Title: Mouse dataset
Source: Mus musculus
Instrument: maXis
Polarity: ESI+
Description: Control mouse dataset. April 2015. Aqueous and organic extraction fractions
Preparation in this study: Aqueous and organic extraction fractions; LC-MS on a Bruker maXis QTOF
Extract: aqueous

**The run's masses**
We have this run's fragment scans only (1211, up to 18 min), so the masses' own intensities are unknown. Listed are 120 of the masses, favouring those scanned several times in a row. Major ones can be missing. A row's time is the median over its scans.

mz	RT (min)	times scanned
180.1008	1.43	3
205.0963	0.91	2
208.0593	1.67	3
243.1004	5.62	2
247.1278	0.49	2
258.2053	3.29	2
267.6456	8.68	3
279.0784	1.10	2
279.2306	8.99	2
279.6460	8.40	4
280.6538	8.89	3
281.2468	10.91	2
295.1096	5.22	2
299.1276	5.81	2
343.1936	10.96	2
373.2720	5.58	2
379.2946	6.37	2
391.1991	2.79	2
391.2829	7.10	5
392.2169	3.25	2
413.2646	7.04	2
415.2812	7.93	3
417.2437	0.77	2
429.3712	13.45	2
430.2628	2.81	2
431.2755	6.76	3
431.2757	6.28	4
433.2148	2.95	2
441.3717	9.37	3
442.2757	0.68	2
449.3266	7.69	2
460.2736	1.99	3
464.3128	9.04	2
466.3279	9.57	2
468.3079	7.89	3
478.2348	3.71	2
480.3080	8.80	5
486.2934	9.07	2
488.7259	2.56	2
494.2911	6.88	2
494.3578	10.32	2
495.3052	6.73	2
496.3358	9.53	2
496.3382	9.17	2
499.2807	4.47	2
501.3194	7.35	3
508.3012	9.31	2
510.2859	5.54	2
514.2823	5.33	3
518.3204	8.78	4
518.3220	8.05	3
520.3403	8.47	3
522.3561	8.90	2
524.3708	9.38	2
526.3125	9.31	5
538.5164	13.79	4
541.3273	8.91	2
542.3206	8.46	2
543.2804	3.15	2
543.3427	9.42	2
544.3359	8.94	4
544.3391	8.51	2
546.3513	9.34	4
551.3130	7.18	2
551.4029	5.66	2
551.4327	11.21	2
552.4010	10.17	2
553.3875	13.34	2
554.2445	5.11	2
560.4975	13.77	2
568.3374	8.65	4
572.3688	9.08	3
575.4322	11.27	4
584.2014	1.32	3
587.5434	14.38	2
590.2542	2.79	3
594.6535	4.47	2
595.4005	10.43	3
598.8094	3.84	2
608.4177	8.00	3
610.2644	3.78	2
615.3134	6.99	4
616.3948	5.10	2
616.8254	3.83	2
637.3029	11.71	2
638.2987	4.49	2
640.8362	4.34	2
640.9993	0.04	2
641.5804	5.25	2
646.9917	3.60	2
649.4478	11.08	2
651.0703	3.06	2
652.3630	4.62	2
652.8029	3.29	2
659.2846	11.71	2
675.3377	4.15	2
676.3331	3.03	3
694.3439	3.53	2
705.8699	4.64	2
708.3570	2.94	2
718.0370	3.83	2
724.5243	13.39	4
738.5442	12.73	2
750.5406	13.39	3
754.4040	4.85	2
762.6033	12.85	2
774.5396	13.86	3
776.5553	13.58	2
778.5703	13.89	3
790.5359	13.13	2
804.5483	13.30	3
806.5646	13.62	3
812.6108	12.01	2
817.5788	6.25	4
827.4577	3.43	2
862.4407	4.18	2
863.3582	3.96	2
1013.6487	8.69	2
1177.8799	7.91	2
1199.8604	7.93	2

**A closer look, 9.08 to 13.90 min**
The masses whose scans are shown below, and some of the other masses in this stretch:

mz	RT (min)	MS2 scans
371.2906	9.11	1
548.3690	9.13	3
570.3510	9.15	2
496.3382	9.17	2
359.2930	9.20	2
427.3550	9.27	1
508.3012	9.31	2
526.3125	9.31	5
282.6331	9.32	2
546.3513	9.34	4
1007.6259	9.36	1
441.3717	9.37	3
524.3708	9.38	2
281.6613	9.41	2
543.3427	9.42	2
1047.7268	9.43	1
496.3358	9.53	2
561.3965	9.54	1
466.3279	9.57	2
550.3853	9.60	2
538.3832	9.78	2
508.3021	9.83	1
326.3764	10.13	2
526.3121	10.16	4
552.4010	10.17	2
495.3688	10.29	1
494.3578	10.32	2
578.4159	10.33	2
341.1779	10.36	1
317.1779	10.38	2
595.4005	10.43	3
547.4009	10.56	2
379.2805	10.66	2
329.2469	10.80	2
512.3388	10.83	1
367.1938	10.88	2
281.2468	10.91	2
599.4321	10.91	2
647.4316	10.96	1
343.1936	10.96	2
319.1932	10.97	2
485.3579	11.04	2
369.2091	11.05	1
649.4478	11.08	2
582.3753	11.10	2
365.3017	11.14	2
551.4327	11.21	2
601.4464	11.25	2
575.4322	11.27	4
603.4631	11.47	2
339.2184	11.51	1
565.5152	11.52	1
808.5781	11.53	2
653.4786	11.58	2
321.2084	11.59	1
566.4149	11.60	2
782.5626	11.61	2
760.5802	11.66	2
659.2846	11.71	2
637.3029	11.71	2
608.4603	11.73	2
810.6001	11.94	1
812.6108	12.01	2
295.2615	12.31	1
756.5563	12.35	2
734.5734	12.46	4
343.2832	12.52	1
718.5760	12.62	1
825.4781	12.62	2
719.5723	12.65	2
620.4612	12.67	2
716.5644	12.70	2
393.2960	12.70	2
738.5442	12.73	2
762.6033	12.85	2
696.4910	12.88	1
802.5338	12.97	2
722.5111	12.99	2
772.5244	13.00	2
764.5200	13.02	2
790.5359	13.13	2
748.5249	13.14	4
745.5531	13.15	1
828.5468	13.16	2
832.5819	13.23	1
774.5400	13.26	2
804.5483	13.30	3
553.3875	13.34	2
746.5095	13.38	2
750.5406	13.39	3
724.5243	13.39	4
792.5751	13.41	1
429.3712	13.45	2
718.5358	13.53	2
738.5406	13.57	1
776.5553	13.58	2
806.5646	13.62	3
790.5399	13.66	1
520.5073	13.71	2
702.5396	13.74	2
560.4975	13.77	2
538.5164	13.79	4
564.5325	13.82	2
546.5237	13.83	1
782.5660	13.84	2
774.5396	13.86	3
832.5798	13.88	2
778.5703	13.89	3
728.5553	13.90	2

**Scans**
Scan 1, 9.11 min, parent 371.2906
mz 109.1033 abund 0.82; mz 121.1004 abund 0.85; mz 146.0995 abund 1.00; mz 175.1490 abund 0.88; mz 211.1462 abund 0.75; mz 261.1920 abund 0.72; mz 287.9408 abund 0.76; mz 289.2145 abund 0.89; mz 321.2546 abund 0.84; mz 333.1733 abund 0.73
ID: Best ion formula, uncertain: C25H39O2+. This scan alone may not settle the call.

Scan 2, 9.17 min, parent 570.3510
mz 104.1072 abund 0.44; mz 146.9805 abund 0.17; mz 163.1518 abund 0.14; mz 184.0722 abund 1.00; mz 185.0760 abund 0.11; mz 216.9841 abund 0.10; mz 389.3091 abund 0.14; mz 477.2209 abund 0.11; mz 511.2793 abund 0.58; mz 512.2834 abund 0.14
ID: Composition C28H54NNaO7P+; not identified further. Likely class: Glycerophospholipids. Another ion of the same compound would help confirm this.
Peak assignments:
104.1072 C5H14NO+
146.9805 C2H5NaO4P+
511.2793 C25H45NaO7P+ loss of C3H9N

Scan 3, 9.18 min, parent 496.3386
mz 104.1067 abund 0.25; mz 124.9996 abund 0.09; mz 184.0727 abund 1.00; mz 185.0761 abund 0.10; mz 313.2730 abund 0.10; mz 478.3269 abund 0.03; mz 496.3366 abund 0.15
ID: Fragments are those of a lysophosphatidylcholine. Mass fits LPC 16:0, C24H50NO7P, as [M+H]+.
Peak assignments:
104.1067 C5H14NO+
124.9996 C2H6O4P+
184.0727 C5H15NO4P+
313.2730 C19H37O3+ loss of C5H14NO4P
496.3366 C24H51NO7P+ precursor

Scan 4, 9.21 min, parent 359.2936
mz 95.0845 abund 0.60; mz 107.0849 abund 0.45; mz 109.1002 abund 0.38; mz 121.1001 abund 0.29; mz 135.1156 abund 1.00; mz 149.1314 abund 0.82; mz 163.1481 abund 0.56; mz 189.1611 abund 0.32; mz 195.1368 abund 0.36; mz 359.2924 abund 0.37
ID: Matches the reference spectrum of Lithocholic acid. Formula C24H40O3, ion [M+H-H2O]+, structure CC(CCC(=O)O)C1CCC2C3CCC4CC(O)CCC4(C)C3CCC12C. Stereochemistry is not determined. Class: Steroids and steroid derivatives.
Peak assignments:
95.0845 C7H11+
107.0849 C8H11+
109.1002 C8H13+
121.1001 C9H13+
135.1156 C10H15+
149.1314 C11H17+
163.1481 C12H19+ loss of C12H20O2
195.1368 C12H19O2+ loss of C12H20
359.2924 C24H39O2+ precursor

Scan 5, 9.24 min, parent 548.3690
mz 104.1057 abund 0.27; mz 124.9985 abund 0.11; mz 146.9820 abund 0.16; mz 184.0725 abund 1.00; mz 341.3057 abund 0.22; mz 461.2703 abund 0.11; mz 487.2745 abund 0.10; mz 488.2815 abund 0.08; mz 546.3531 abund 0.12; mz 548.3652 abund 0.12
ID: Likely the lipid LPC 20:2 (C28H54NO7P, [M+H]+).
Peak assignments:
104.1057 C5H14NO+
124.9985 C2H6O4P+
184.0725 C5H15NO4P+
341.3057 C21H41O3+
548.3652 C28H55NO7P+ precursor

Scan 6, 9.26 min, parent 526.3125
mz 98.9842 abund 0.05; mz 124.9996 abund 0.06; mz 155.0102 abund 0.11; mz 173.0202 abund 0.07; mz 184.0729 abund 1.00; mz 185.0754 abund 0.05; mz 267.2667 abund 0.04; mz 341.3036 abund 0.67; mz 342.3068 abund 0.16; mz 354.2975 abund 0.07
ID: A weak lead: LPS 18:0, C24H48NO9P, [M+H]+.
Peak assignments:
98.9842 H4O4P+
124.9996 C2H6O4P+
155.0102 C3H8O5P+
173.0202 C3H10O6P+
184.0729 C5H15NO4P+
341.3036 C21H41O3+ loss of C3H8NO6P
354.2975 C21H40NO3+ loss of C3H9O6P

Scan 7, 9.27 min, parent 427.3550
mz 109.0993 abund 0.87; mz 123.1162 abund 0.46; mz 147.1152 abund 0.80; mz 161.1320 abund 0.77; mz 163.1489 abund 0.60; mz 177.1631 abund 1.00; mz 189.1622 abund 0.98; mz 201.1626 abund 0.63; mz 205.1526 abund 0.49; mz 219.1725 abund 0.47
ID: Composition C29H47O2+; not identified further.

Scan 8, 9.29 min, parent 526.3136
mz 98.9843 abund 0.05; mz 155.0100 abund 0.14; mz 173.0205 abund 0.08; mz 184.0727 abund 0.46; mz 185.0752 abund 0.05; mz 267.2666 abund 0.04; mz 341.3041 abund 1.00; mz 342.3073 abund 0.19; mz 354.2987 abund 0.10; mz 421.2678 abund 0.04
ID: A weak lead: LPS 18:0, C24H48NO9P, [M+H]+.
Peak assignments:
98.9843 H4O4P+
155.0100 C3H8O5P+
173.0205 C3H10O6P+
184.0727 C5H15NO4P+
267.2666 C18H35O+
341.3041 C21H41O3+ loss of C3H8NO6P
354.2987 C21H40NO3+ loss of C3H9O6P

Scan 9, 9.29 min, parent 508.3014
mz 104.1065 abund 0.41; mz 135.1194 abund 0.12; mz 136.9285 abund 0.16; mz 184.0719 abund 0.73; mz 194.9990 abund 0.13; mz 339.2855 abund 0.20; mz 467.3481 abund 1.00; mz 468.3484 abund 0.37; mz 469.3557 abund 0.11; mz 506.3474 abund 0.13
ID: Best ion formula, uncertain: C24H47NO8P+. Much of the strong signal is not assigned to this ion.

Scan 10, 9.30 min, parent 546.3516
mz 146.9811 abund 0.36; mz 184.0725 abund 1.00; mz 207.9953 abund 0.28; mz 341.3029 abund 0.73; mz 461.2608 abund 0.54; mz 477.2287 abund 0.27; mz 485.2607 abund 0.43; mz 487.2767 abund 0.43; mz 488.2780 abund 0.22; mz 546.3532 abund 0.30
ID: Best ion formula, uncertain: C26H54NNaO7P+. Likely class: Glycerophospholipids.
Peak assignments:
146.9811 C2H5NaO4P+
341.3029 C21H41O3+
461.2608 C21H43NaO7P+ loss of C5H11N
487.2767 C23H45NaO7P+ loss of C3H9N
546.3532 C26H54NNaO7P+ precursor

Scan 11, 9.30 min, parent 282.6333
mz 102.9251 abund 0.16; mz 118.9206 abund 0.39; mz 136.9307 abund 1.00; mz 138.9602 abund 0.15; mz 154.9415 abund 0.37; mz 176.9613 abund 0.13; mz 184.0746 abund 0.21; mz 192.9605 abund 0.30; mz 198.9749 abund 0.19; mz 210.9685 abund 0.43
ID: Reads as inorganic or metal-containing ion. This scan alone may not settle the call.

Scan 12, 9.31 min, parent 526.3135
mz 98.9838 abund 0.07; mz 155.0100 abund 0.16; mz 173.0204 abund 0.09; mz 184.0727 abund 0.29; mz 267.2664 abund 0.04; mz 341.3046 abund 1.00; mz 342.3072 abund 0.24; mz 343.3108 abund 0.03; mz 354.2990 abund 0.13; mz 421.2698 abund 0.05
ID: A weak lead: LPS 18:0, C24H48NO9P, [M+H]+.
Peak assignments:
98.9838 H4O4P+
155.0100 C3H8O5P+
173.0204 C3H10O6P+
184.0727 C5H15NO4P+
267.2664 C18H35O+
341.3046 C21H41O3+ loss of C3H8NO6P
354.2990 C21H40NO3+ loss of C3H9O6P
421.2698 C21H42O6P+ loss of C3H7NO3

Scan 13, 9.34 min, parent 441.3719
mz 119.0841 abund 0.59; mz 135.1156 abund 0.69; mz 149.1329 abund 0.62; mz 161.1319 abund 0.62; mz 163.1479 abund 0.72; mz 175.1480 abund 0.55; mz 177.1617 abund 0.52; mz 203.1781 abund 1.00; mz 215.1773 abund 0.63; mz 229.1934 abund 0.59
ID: Composition C30H49O2+; not identified further. Likely class: Prenol lipids.
Peak assignments:
119.0841 C9H11+
135.1156 C10H15+
149.1329 C11H17+
161.1319 C12H17+
163.1479 C12H19+
175.1480 C13H19+
203.1781 C15H23+
215.1773 C16H23+
229.1934 C17H25+

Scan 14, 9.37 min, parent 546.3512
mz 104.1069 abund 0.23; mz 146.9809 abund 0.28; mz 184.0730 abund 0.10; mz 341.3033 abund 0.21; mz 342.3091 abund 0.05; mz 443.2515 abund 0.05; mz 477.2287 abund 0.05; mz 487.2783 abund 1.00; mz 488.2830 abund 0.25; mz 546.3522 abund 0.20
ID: C26H54NO7P, [M+Na]+: LPC 18:0 or an isomer (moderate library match). Branching and the place of the chain on the backbone are not determined. Belongs to lysophosphatidylcholine.
Peak assignments:
104.1069 C5H14NO+
146.9809 C2H5NaO4P+
341.3033 C21H41O3+
443.2515 C21H41NaO6P+ loss of C5H13NO
487.2783 C23H45NaO7P+ loss of C3H9N
546.3522 C26H54NNaO7P+ precursor

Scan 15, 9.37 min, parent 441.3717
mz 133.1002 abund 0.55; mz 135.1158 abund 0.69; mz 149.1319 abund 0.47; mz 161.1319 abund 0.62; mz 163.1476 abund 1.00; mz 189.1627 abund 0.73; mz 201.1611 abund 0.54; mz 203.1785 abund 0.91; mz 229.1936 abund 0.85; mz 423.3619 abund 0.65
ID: Composition C30H49O2+; not identified further. Likely class: Prenol lipids.
Peak assignments:
133.1002 C10H13+
135.1158 C10H15+
149.1319 C11H17+
161.1319 C12H17+
163.1476 C12H19+
189.1627 C14H21+
203.1785 C15H23+
229.1936 C17H25+
423.3619 C30H47O+ loss of H2O

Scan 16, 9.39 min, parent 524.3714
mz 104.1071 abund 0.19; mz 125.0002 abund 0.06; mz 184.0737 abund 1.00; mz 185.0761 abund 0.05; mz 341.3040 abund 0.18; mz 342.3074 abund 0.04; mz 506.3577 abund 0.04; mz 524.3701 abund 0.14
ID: Comes out with scan 14, and together they fit one molecule, C26H54NO7P, as [M+Na]+ there and [M+H]+ here. [M+H]+ of LPC 18:0, C26H54NO7P (rule-based lipid annotation).
Peak assignments:
104.1071 C5H14NO+
125.0002 C2H6O4P+
184.0737 C5H15NO4P+
341.3040 C21H41O3+ loss of C5H14NO4P
506.3577 C26H53NO6P+ loss of H2O
524.3701 C26H55NO7P+ precursor

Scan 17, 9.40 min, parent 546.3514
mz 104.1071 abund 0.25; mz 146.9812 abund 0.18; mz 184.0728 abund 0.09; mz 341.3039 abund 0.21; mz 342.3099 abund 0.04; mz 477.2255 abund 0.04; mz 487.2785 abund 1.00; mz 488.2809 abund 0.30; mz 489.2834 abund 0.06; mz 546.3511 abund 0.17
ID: Comes out with scan 16, and the two masses fit one molecule, C26H54NO7P, as [M+H]+ there and [M+Na]+ here. Level 3: C26H54NO7P | [M+Na]+ | LPC 18:0 or isomer. Branching and the place of the chain on the backbone are not determined. Compound class: lysophosphatidylcholine.
Peak assignments:
104.1071 C5H14NO+
146.9812 C2H5NaO4P+
341.3039 C21H41O3+
487.2785 C23H45NaO7P+ loss of C3H9N
546.3511 C26H54NNaO7P+ precursor

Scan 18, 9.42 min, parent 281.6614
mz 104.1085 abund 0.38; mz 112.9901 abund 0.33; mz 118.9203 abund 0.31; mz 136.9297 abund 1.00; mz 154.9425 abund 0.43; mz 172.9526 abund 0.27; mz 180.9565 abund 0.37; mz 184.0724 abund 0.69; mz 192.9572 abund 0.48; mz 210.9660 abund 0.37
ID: Reads as inorganic or metal-containing ion.

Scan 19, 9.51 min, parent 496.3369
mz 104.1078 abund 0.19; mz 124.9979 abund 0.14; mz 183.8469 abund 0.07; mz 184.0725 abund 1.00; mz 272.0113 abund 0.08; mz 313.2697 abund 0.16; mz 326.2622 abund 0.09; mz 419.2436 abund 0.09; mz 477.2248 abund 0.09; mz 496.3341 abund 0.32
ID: LPC 16:0, C24H50NO7P, [M+H]+; lysophosphatidylcholine by its class-specific fragments.
Peak assignments:
104.1078 C5H14NO+
184.0725 C5H15NO4P+
496.3341 C24H51NO7P+ precursor

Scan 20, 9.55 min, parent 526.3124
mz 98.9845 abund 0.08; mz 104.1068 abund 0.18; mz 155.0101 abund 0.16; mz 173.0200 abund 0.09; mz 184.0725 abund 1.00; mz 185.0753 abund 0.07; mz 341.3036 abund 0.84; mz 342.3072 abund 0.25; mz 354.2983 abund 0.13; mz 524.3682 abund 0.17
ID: A weak lead: LPS 18:0, C24H48NO9P, [M+H]+.
Peak assignments:
98.9845 H4O4P+
104.1068 C5H14NO+
155.0101 C3H8O5P+
173.0200 C3H10O6P+
184.0725 C5H15NO4P+
341.3036 C21H41O3+ loss of C3H8NO6P
354.2983 C21H40NO3+ loss of C3H9O6P

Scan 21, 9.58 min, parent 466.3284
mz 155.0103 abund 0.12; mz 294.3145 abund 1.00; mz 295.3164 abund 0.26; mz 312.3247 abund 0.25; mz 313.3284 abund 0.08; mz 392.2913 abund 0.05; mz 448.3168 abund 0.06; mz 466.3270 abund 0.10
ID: Likely formula C23H48NO6P ([M+H]+, ion C23H49NO6P+). Likely class: Glycerophospholipids.
Structure candidates for C23H48NO6P [M+H]+, most likely first:
CCCCCCCCC=CCCCCCCCCNCCOP(=O)(O)OCC(O)CO (in silico): 0.09
other: 0.91
Peak assignments:
155.0103 C3H8O5P+
294.3145 C20H40N+ loss of C3H9O6P
312.3247 C20H42NO+ loss of C3H7O5P
392.2913 C20H43NO4P+ loss of C3H6O2
448.3168 C23H47NO5P+ loss of H2O
466.3270 C23H49NO6P+ precursor

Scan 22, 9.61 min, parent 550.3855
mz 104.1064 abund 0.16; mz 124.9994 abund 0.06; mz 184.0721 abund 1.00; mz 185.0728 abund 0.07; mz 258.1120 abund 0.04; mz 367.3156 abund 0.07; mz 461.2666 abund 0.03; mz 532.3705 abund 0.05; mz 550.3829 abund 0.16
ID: [M+H]+ of LPC 20:1, C28H56NO7P (rule-based lipid annotation). The chain is known only by its carbons and double bonds.
Peak assignments:
104.1064 C5H14NO+
124.9994 C2H6O4P+
184.0721 C5H15NO4P+

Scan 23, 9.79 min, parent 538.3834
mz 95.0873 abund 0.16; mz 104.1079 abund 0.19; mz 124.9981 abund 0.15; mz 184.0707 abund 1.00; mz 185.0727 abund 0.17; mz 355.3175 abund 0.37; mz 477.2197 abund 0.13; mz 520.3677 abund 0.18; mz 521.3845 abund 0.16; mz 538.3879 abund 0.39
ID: Composition C27H57NO7P+; not identified further.

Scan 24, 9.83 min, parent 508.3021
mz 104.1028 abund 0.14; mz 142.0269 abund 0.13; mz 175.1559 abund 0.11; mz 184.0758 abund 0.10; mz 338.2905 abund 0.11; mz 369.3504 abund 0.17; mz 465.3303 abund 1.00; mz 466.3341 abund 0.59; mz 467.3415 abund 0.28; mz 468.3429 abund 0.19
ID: No annotation.

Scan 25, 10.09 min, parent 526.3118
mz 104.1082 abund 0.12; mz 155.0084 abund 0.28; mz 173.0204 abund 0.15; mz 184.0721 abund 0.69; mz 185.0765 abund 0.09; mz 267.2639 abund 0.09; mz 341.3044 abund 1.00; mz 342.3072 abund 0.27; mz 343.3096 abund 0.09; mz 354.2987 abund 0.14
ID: A weak lead: LPS 18:0, C24H48NO9P, [M+H]+.
Peak assignments:
173.0204 C3H10O6P+
184.0721 C5H15NO4P+
341.3044 C21H41O3+ loss of C3H8NO6P
354.2987 C21H40NO3+ loss of C3H9O6P

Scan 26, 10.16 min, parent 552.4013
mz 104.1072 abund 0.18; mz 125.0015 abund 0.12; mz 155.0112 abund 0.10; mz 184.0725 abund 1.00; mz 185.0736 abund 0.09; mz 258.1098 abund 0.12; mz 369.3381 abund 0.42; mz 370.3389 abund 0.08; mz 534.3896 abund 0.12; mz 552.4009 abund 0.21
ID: lysophosphatidylcholine; LPC 20:0; C28H58NO7P; [M+H]+. The spectrum gives chain length, not branching or attachment site.
Peak assignments:
104.1072 C5H14NO+
184.0725 C5H15NO4P+
258.1098 C8H21NO6P+
369.3381 C26H43N+•
534.3896 C28H57NO6P+ loss of H2O
552.4009 C28H59NO7P+ precursor

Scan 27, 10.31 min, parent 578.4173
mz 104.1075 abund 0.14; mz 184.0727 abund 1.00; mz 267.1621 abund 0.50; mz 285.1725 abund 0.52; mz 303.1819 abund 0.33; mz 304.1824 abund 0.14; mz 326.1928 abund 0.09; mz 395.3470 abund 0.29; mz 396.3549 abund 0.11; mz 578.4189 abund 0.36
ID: Fragments are those of a lysophosphatidylcholine. Mass fits LPC 22:1, C30H60NO7P, as [M+H]+. The chain is known only by its carbons and double bonds.
Peak assignments:
104.1075 C5H14NO+
184.0727 C5H15NO4P+
267.1621 C18H21NO+•
285.1725 C18H23NO2+•
303.1819 C18H25NO3+•
578.4189 C30H61NO7P+ precursor

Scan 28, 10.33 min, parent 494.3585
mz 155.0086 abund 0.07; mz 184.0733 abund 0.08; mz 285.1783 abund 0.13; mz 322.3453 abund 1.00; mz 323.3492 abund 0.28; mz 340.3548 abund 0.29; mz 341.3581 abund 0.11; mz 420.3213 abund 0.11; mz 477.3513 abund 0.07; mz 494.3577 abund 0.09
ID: [M+H]+ of LPE O-20:1, C25H52NO6P.
Peak assignments:
184.0733 C5H15NO4P+
322.3453 C22H44N+ loss of C3H9O6P
340.3548 C22H46NO+ loss of C3H7O5P
420.3213 C22H47NO4P+ loss of C3H6O2
494.3577 C25H53NO6P+ precursor

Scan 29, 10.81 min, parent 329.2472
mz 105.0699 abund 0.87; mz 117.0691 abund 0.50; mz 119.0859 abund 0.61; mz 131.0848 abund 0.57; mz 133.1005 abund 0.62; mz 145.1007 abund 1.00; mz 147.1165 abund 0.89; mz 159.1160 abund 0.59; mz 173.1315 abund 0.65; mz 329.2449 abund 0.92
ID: [M+H]+ of C22H32O2. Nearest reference: FA 22:6; the fit is partial. Compound class: fatty acid.
Peak assignments:
105.0699 C8H9+
117.0691 C9H9+
119.0859 C9H11+
131.0848 C10H11+ loss of C12H22O2
133.1005 C10H13+ loss of C12H20O2
145.1007 C11H13+ loss of C11H20O2
147.1165 C11H15+ loss of C11H18O2
159.1160 C12H15+ loss of C10H18O2
173.1315 C13H17+ loss of C9H16O2
329.2449 C22H33O2+ precursor

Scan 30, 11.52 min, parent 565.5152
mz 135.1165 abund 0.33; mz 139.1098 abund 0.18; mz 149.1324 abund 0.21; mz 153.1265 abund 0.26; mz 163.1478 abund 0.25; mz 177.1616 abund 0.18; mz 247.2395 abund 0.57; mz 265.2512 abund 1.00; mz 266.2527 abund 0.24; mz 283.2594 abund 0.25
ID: Fragments with one fitting formula: 163.1478 C12H19+, 149.1324 C11H17+, 135.1165 C10H15+.

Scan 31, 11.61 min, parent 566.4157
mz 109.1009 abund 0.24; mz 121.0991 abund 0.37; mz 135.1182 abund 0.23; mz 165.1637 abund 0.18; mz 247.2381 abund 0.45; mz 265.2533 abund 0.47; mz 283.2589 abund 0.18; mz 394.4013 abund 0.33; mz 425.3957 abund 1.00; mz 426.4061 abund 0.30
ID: Lipid: LPE 24:0 (C29H60NO7P, [M+H]+).
Peak assignments:
109.1009 C8H13+
165.1637 C12H21+
265.2533 C18H33O+
394.4013 C26H52NO+ loss of C3H9O6P
425.3957 C27H53O3+ loss of C2H8NO4P

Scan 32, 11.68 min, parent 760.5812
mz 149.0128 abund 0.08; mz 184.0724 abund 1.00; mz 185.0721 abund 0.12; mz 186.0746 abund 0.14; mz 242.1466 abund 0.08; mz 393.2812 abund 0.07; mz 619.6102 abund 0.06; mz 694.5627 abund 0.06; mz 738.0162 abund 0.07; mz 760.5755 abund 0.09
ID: Lipid: PC 34:1 (C42H82NO8P, [M+H]+).
Peak assignments:
184.0724 C5H15NO4P+
760.5755 C42H83NO8P+ precursor

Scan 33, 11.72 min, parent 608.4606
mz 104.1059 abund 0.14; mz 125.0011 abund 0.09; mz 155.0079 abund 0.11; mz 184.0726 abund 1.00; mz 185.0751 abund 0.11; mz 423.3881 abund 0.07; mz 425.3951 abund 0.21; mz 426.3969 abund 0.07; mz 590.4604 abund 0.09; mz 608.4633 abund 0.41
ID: lysophosphatidylcholine; LPC 24:0; C32H66NO7P; [M+H]+. Branching and the place of the chain on the backbone are not determined.
Peak assignments:
104.1059 C5H14NO+
184.0726 C5H15NO4P+
425.3951 C27H53O3+ loss of C5H14NO4P
608.4633 C32H67NO7P+ precursor

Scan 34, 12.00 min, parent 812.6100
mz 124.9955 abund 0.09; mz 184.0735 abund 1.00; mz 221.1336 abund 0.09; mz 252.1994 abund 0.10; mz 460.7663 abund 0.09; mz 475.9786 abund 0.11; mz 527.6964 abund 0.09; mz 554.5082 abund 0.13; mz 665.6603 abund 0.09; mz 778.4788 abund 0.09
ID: Likely the lipid PC 38:3 (C46H86NO8P, [M+H]+).
Peak assignments:
184.0735 C5H15NO4P+

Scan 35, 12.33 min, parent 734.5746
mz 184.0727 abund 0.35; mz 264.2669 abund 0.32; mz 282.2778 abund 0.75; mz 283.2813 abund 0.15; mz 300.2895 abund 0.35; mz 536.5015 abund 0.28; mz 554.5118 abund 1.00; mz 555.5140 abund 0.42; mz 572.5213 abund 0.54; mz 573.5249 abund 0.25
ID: Level 3: C40H79NO10 | [M+H]+ | HexCer 34:0;O4 or isomer. Belongs to hexosylceramide.
Peak assignments:
264.2669 C18H34N+
282.2778 C18H36NO+
300.2895 C18H38NO2+
536.5015 C34H66NO3+ loss of C6H14O7
554.5118 C34H68NO4+ loss of C6H12O6
572.5213 C34H70NO5+ loss of C6H10O5

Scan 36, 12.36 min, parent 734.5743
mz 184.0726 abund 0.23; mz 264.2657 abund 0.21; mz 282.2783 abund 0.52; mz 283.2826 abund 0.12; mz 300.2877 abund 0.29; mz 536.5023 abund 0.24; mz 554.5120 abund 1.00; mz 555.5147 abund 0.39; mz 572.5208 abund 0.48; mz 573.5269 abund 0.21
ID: Likely formula C40H79NO10 ([M+H]+, ion C40H80NO10+). Likely class: Sphingolipids.
Peak assignments:
282.2783 C18H36NO+
300.2877 C18H38NO2+
536.5023 C34H66NO3+ loss of C6H14O7
554.5120 C34H68NO4+ loss of C6H12O6
572.5208 C34H70NO5+ loss of C6H10O5

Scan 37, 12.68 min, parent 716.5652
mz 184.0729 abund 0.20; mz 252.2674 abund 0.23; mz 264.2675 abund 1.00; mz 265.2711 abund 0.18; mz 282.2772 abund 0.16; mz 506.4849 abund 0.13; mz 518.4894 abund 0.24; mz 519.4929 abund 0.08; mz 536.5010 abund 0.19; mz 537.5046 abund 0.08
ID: [M+H]+ of C40H77NO9. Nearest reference: HexCer 34:1;O3; the fit is partial. Only the total of carbons and double bonds is known. (hexosylceramide).
Peak assignments:
252.2674 C17H34N+
264.2675 C18H34N+
282.2772 C18H36NO+
518.4894 C34H64NO2+ loss of C6H14O7
536.5010 C34H66NO3+ loss of C6H12O6

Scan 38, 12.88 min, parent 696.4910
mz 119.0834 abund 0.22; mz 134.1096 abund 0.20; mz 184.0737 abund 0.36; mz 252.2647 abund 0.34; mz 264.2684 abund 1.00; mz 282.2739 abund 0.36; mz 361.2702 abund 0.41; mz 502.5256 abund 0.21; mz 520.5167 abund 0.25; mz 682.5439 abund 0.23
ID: Best ion formula, uncertain: C39H71NO7P+. This scan alone may not settle the call.

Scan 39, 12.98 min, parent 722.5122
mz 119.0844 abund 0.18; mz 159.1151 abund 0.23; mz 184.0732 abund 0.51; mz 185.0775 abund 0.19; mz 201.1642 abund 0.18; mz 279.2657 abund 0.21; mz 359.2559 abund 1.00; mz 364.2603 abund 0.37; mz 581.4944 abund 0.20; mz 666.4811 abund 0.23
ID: Composition C41H73NO7P+; not identified further. Likely class: Glycerophospholipids.
Peak assignments:
119.0844 C9H11+
184.0732 C5H15NO4P+
201.1642 C15H21+
279.2657 C19H35O+
359.2559 C23H35O3+
581.4944 C39H65O3+ loss of C2H8NO4P
666.4811 C38H69NO6P+ loss of C3H4O

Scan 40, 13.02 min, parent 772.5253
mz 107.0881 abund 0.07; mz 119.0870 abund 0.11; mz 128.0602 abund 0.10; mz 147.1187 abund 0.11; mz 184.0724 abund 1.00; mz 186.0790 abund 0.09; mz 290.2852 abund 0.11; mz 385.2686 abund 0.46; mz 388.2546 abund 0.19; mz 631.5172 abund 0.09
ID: Composition C45H75NO7P+; not identified further. Likely class: Glycerophospholipids.
Peak assignments:
184.0724 C5H15NO4P+
290.2852 C20H36N+
385.2686 C18H42O6P+
631.5172 C40H72O3P+ loss of C5H3NO4

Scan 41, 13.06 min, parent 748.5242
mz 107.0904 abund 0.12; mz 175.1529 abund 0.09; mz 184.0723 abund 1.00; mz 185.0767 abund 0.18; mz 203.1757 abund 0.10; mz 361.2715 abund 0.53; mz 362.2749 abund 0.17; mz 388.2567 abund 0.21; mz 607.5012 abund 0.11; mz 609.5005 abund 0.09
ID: Composition C43H75NO7P+; not identified further. Likely class: Glycerophospholipids.
Peak assignments:
184.0723 C5H15NO4P+
361.2715 C23H37O3+
609.5005 C37H70O4P+ loss of C6H5NO3

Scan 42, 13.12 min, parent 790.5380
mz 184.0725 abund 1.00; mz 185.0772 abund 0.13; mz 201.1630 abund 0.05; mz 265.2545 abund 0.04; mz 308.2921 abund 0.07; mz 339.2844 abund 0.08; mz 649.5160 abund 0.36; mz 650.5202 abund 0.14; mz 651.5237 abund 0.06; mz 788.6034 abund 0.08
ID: Composition C45H77NO8P+; not identified further. Likely class: Glycerophospholipids.
Peak assignments:
184.0725 C5H15NO4P+
201.1630 C15H21+
308.2921 C20H38NO+
649.5160 C43H69O4+ loss of C2H8NO4P

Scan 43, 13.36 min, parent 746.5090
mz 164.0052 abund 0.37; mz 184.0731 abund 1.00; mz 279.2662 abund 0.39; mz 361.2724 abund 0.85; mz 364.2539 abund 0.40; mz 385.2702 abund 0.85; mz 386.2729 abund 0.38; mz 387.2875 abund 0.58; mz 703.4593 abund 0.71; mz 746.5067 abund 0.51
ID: Best ion formula, uncertain: C43H73NO7P+. Likely class: Glycerophospholipids.
Peak assignments:
184.0731 C5H15NO4P+
279.2662 C19H35O+
361.2724 C23H37O3+
387.2875 C25H39O3+
703.4593 C40H66NO7P+•
746.5067 C43H73NO7P+ precursor

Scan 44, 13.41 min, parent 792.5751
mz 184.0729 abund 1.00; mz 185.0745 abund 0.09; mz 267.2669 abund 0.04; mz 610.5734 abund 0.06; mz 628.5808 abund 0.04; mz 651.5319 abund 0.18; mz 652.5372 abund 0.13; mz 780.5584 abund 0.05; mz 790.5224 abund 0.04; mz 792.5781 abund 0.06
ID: Best ion formula, uncertain: C42H83NO10P+.
Peak assignments:
184.0729 C5H15NO4P+
267.2669 C18H35O+
610.5734 C38H76NO4+ loss of C4H7O6P
628.5808 C38H79NO3P+ loss of C4H4O7
651.5319 C36H76O7P+ loss of C6H7NO3
792.5781 C42H83NO10P+ precursor

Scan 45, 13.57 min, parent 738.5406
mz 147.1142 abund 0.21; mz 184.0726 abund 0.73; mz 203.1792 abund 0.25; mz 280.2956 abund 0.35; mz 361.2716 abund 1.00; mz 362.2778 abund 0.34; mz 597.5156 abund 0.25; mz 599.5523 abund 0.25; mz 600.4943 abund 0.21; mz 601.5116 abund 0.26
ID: Best ion formula, uncertain: C42H77NO7P+.

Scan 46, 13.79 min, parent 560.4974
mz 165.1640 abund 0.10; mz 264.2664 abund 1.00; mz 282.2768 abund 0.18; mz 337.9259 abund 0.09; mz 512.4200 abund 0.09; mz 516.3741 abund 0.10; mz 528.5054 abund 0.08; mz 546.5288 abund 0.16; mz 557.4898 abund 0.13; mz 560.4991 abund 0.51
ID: A weak lead: Cer 36:4;O2, C36H65NO3, [M+H]+. This scan alone may not settle the call.
Peak assignments:
165.1640 C12H21+
264.2664 C18H34N+
282.2768 C18H36NO+
560.4991 C36H66NO3+ precursor

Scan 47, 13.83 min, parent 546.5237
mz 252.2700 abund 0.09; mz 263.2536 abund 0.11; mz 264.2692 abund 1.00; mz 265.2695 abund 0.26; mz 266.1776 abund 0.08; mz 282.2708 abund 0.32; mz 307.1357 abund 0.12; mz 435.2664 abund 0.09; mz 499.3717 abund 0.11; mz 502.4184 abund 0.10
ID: Composition C36H68NO2+; not identified further. Much of the strong signal is not assigned to this ion.

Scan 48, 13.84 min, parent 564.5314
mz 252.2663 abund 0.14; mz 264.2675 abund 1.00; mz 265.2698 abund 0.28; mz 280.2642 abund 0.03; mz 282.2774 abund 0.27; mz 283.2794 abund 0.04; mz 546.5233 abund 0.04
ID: Cer 18:1;O2/18:1, C36H69NO3, [M+H]+; ceramide by its class-specific fragments. Double-bond positions are not determined.
Peak assignments:
252.2663 C17H34N+
264.2675 C18H34N+
282.2774 C18H36NO+
546.5233 C36H68NO2+ loss of H2O

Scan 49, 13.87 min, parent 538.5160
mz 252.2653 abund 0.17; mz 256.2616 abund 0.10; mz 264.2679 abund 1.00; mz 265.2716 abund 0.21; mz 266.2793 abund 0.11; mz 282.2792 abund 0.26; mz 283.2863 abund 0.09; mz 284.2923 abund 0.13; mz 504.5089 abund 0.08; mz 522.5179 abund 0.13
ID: ceramide; Cer 18:1;O2/16:0; C34H67NO3; [M+H]+. Double-bond positions are not determined.
Peak assignments:
256.2616 C16H34NO+
264.2679 C18H34N+
282.2792 C18H36NO+
284.2923 C18H38NO+

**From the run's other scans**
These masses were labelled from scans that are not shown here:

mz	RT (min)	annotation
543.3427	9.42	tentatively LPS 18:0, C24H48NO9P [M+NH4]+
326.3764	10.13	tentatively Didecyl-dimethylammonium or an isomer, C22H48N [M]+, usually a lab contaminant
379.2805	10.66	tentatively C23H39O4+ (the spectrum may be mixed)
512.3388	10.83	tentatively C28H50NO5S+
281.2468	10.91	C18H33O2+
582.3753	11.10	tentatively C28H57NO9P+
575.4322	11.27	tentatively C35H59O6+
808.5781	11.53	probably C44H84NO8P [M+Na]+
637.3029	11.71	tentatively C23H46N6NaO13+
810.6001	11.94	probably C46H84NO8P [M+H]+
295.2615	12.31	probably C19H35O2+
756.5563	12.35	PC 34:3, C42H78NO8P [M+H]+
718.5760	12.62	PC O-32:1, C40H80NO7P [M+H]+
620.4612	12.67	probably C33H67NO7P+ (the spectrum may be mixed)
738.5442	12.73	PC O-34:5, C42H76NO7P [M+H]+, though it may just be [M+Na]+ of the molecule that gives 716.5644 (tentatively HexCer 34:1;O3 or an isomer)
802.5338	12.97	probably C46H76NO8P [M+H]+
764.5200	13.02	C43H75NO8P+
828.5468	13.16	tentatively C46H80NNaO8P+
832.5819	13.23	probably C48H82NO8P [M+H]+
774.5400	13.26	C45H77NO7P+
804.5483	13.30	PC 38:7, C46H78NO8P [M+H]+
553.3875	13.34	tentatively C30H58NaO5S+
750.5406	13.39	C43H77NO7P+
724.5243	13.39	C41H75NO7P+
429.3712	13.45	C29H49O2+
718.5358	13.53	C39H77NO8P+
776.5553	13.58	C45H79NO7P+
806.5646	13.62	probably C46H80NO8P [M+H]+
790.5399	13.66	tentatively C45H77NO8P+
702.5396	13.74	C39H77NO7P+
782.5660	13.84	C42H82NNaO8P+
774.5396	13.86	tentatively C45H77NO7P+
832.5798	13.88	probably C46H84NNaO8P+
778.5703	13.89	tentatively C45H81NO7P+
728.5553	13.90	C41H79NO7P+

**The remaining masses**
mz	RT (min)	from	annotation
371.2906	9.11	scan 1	tentatively C25H39O2+
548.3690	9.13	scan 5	likely LPC 20:2, C28H54NO7P [M+H]+
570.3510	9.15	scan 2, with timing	probably [M+Na]+ of the molecule that gives 548.3690 (likely LPC 20:2)
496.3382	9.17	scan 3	LPC 16:0, C24H50NO7P [M+H]+
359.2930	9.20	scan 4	putatively Lithocholic acid, C24H40O3 [M+H-H2O]+
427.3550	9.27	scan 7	probably C29H47O2+
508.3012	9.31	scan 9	tentatively C24H47NO8P+ (the spectrum may be mixed)
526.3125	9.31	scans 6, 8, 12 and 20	tentatively LPS 18:0, C24H48NO9P [M+H]+
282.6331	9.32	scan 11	probably an inorganic or metal-containing ion
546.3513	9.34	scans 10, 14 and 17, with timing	probably [M+Na]+ of the molecule that gives 524.3708 (LPC 18:0)
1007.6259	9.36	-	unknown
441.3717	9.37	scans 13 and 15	C30H49O2+
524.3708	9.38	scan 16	LPC 18:0, C26H54NO7P [M+H]+
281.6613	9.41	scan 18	probably an inorganic or metal-containing ion
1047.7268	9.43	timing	probably [2M+H]+ of the molecule that gives 524.3708 (LPC 18:0)
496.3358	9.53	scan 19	LPC 16:0, C24H50NO7P [M+H]+
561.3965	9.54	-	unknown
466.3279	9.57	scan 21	probably C23H48NO6P [M+H]+
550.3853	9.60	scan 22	LPC 20:1, C28H56NO7P [M+H]+
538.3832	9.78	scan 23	probably C27H57NO7P+
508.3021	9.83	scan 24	unknown
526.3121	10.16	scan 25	tentatively LPS 18:0, C24H48NO9P [M+H]+
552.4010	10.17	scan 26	LPC 20:0, C28H58NO7P [M+H]+
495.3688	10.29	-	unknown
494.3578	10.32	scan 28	LPE O-20:1, C25H52NO6P [M+H]+
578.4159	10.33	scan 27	LPC 22:1, C30H60NO7P [M+H]+
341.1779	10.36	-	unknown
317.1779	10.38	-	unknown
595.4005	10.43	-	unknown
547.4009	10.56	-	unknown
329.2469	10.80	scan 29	tentatively FA 22:6 or an isomer, C22H32O2 [M+H]+
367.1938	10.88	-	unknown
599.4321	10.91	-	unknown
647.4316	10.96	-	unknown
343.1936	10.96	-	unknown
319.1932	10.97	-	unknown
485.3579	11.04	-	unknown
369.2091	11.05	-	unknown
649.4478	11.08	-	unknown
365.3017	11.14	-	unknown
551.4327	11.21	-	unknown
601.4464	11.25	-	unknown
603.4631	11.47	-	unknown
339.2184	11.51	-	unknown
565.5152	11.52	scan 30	unknown
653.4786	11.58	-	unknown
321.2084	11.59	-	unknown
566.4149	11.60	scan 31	LPE 24:0, C29H60NO7P [M+H]+
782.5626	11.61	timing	probably [M+Na]+ of the molecule that gives 760.5802 (PC 34:1)
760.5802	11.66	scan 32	PC 34:1, C42H82NO8P [M+H]+
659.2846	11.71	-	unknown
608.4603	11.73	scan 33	LPC 24:0, C32H66NO7P [M+H]+
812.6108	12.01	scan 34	likely PC 38:3, C46H86NO8P [M+H]+
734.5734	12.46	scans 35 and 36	tentatively HexCer 34:0;O4 or an isomer, C40H79NO10 [M+H]+
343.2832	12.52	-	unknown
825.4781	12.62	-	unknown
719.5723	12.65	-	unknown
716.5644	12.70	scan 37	tentatively HexCer 34:1;O3 or an isomer, C40H77NO9 [M+H]+
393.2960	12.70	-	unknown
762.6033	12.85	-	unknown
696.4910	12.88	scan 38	tentatively C39H71NO7P+
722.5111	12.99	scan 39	C41H73NO7P+
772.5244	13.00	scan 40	C45H75NO7P+
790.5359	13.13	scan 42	C45H77NO8P+
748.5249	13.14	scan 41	C43H75NO7P+
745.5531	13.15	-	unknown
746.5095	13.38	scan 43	tentatively C43H73NO7P+
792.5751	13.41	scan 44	tentatively C42H83NO10P+
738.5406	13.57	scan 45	tentatively C42H77NO7P+
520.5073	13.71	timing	probably [M+H-H2O]+ of the molecule that gives 538.5164 (Cer 18:1;O2/16:0)
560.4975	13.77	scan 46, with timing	tentatively Cer 36:4;O2, C36H65NO3 [M+H]+, though it may just be [M+Na]+ of the molecule that gives 538.5164 (Cer 18:1;O2/16:0)
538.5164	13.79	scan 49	Cer 18:1;O2/16:0, C34H67NO3 [M+H]+
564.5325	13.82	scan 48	Cer 18:1;O2/18:1, C36H69NO3 [M+H]+
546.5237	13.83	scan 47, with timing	probably [M+H-H2O]+ of the molecule that gives 564.5325 (Cer 18:1;O2/18:1)

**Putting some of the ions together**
- At 9.13 min, 2 masses probably come from one molecule, likely LPC 20:2 (C28H54NO7P): 548.3690 [M+H]+ and 570.3510 [M+Na]+.
- At 9.38 min, 3 masses probably come from one molecule, LPC 18:0 (C26H54NO7P): 524.3708 [M+H]+, 546.3513 [M+Na]+ and 1047.7268 [2M+H]+.
- At 11.66 min, 2 masses probably come from one molecule, PC 34:1 (C42H82NO8P): 760.5802 [M+H]+ and 782.5626 [M+Na]+.
- At 13.79 min, 2 masses probably come from one molecule, Cer 18:1;O2/16:0 (C34H67NO3): 538.5164 [M+H]+ and 520.5073 [M+H-H2O]+.
- At 13.82 min, 2 masses probably come from one molecule, Cer 18:1;O2/18:1 (C36H69NO3): 564.5325 [M+H]+ and 546.5237 [M+H-H2O]+.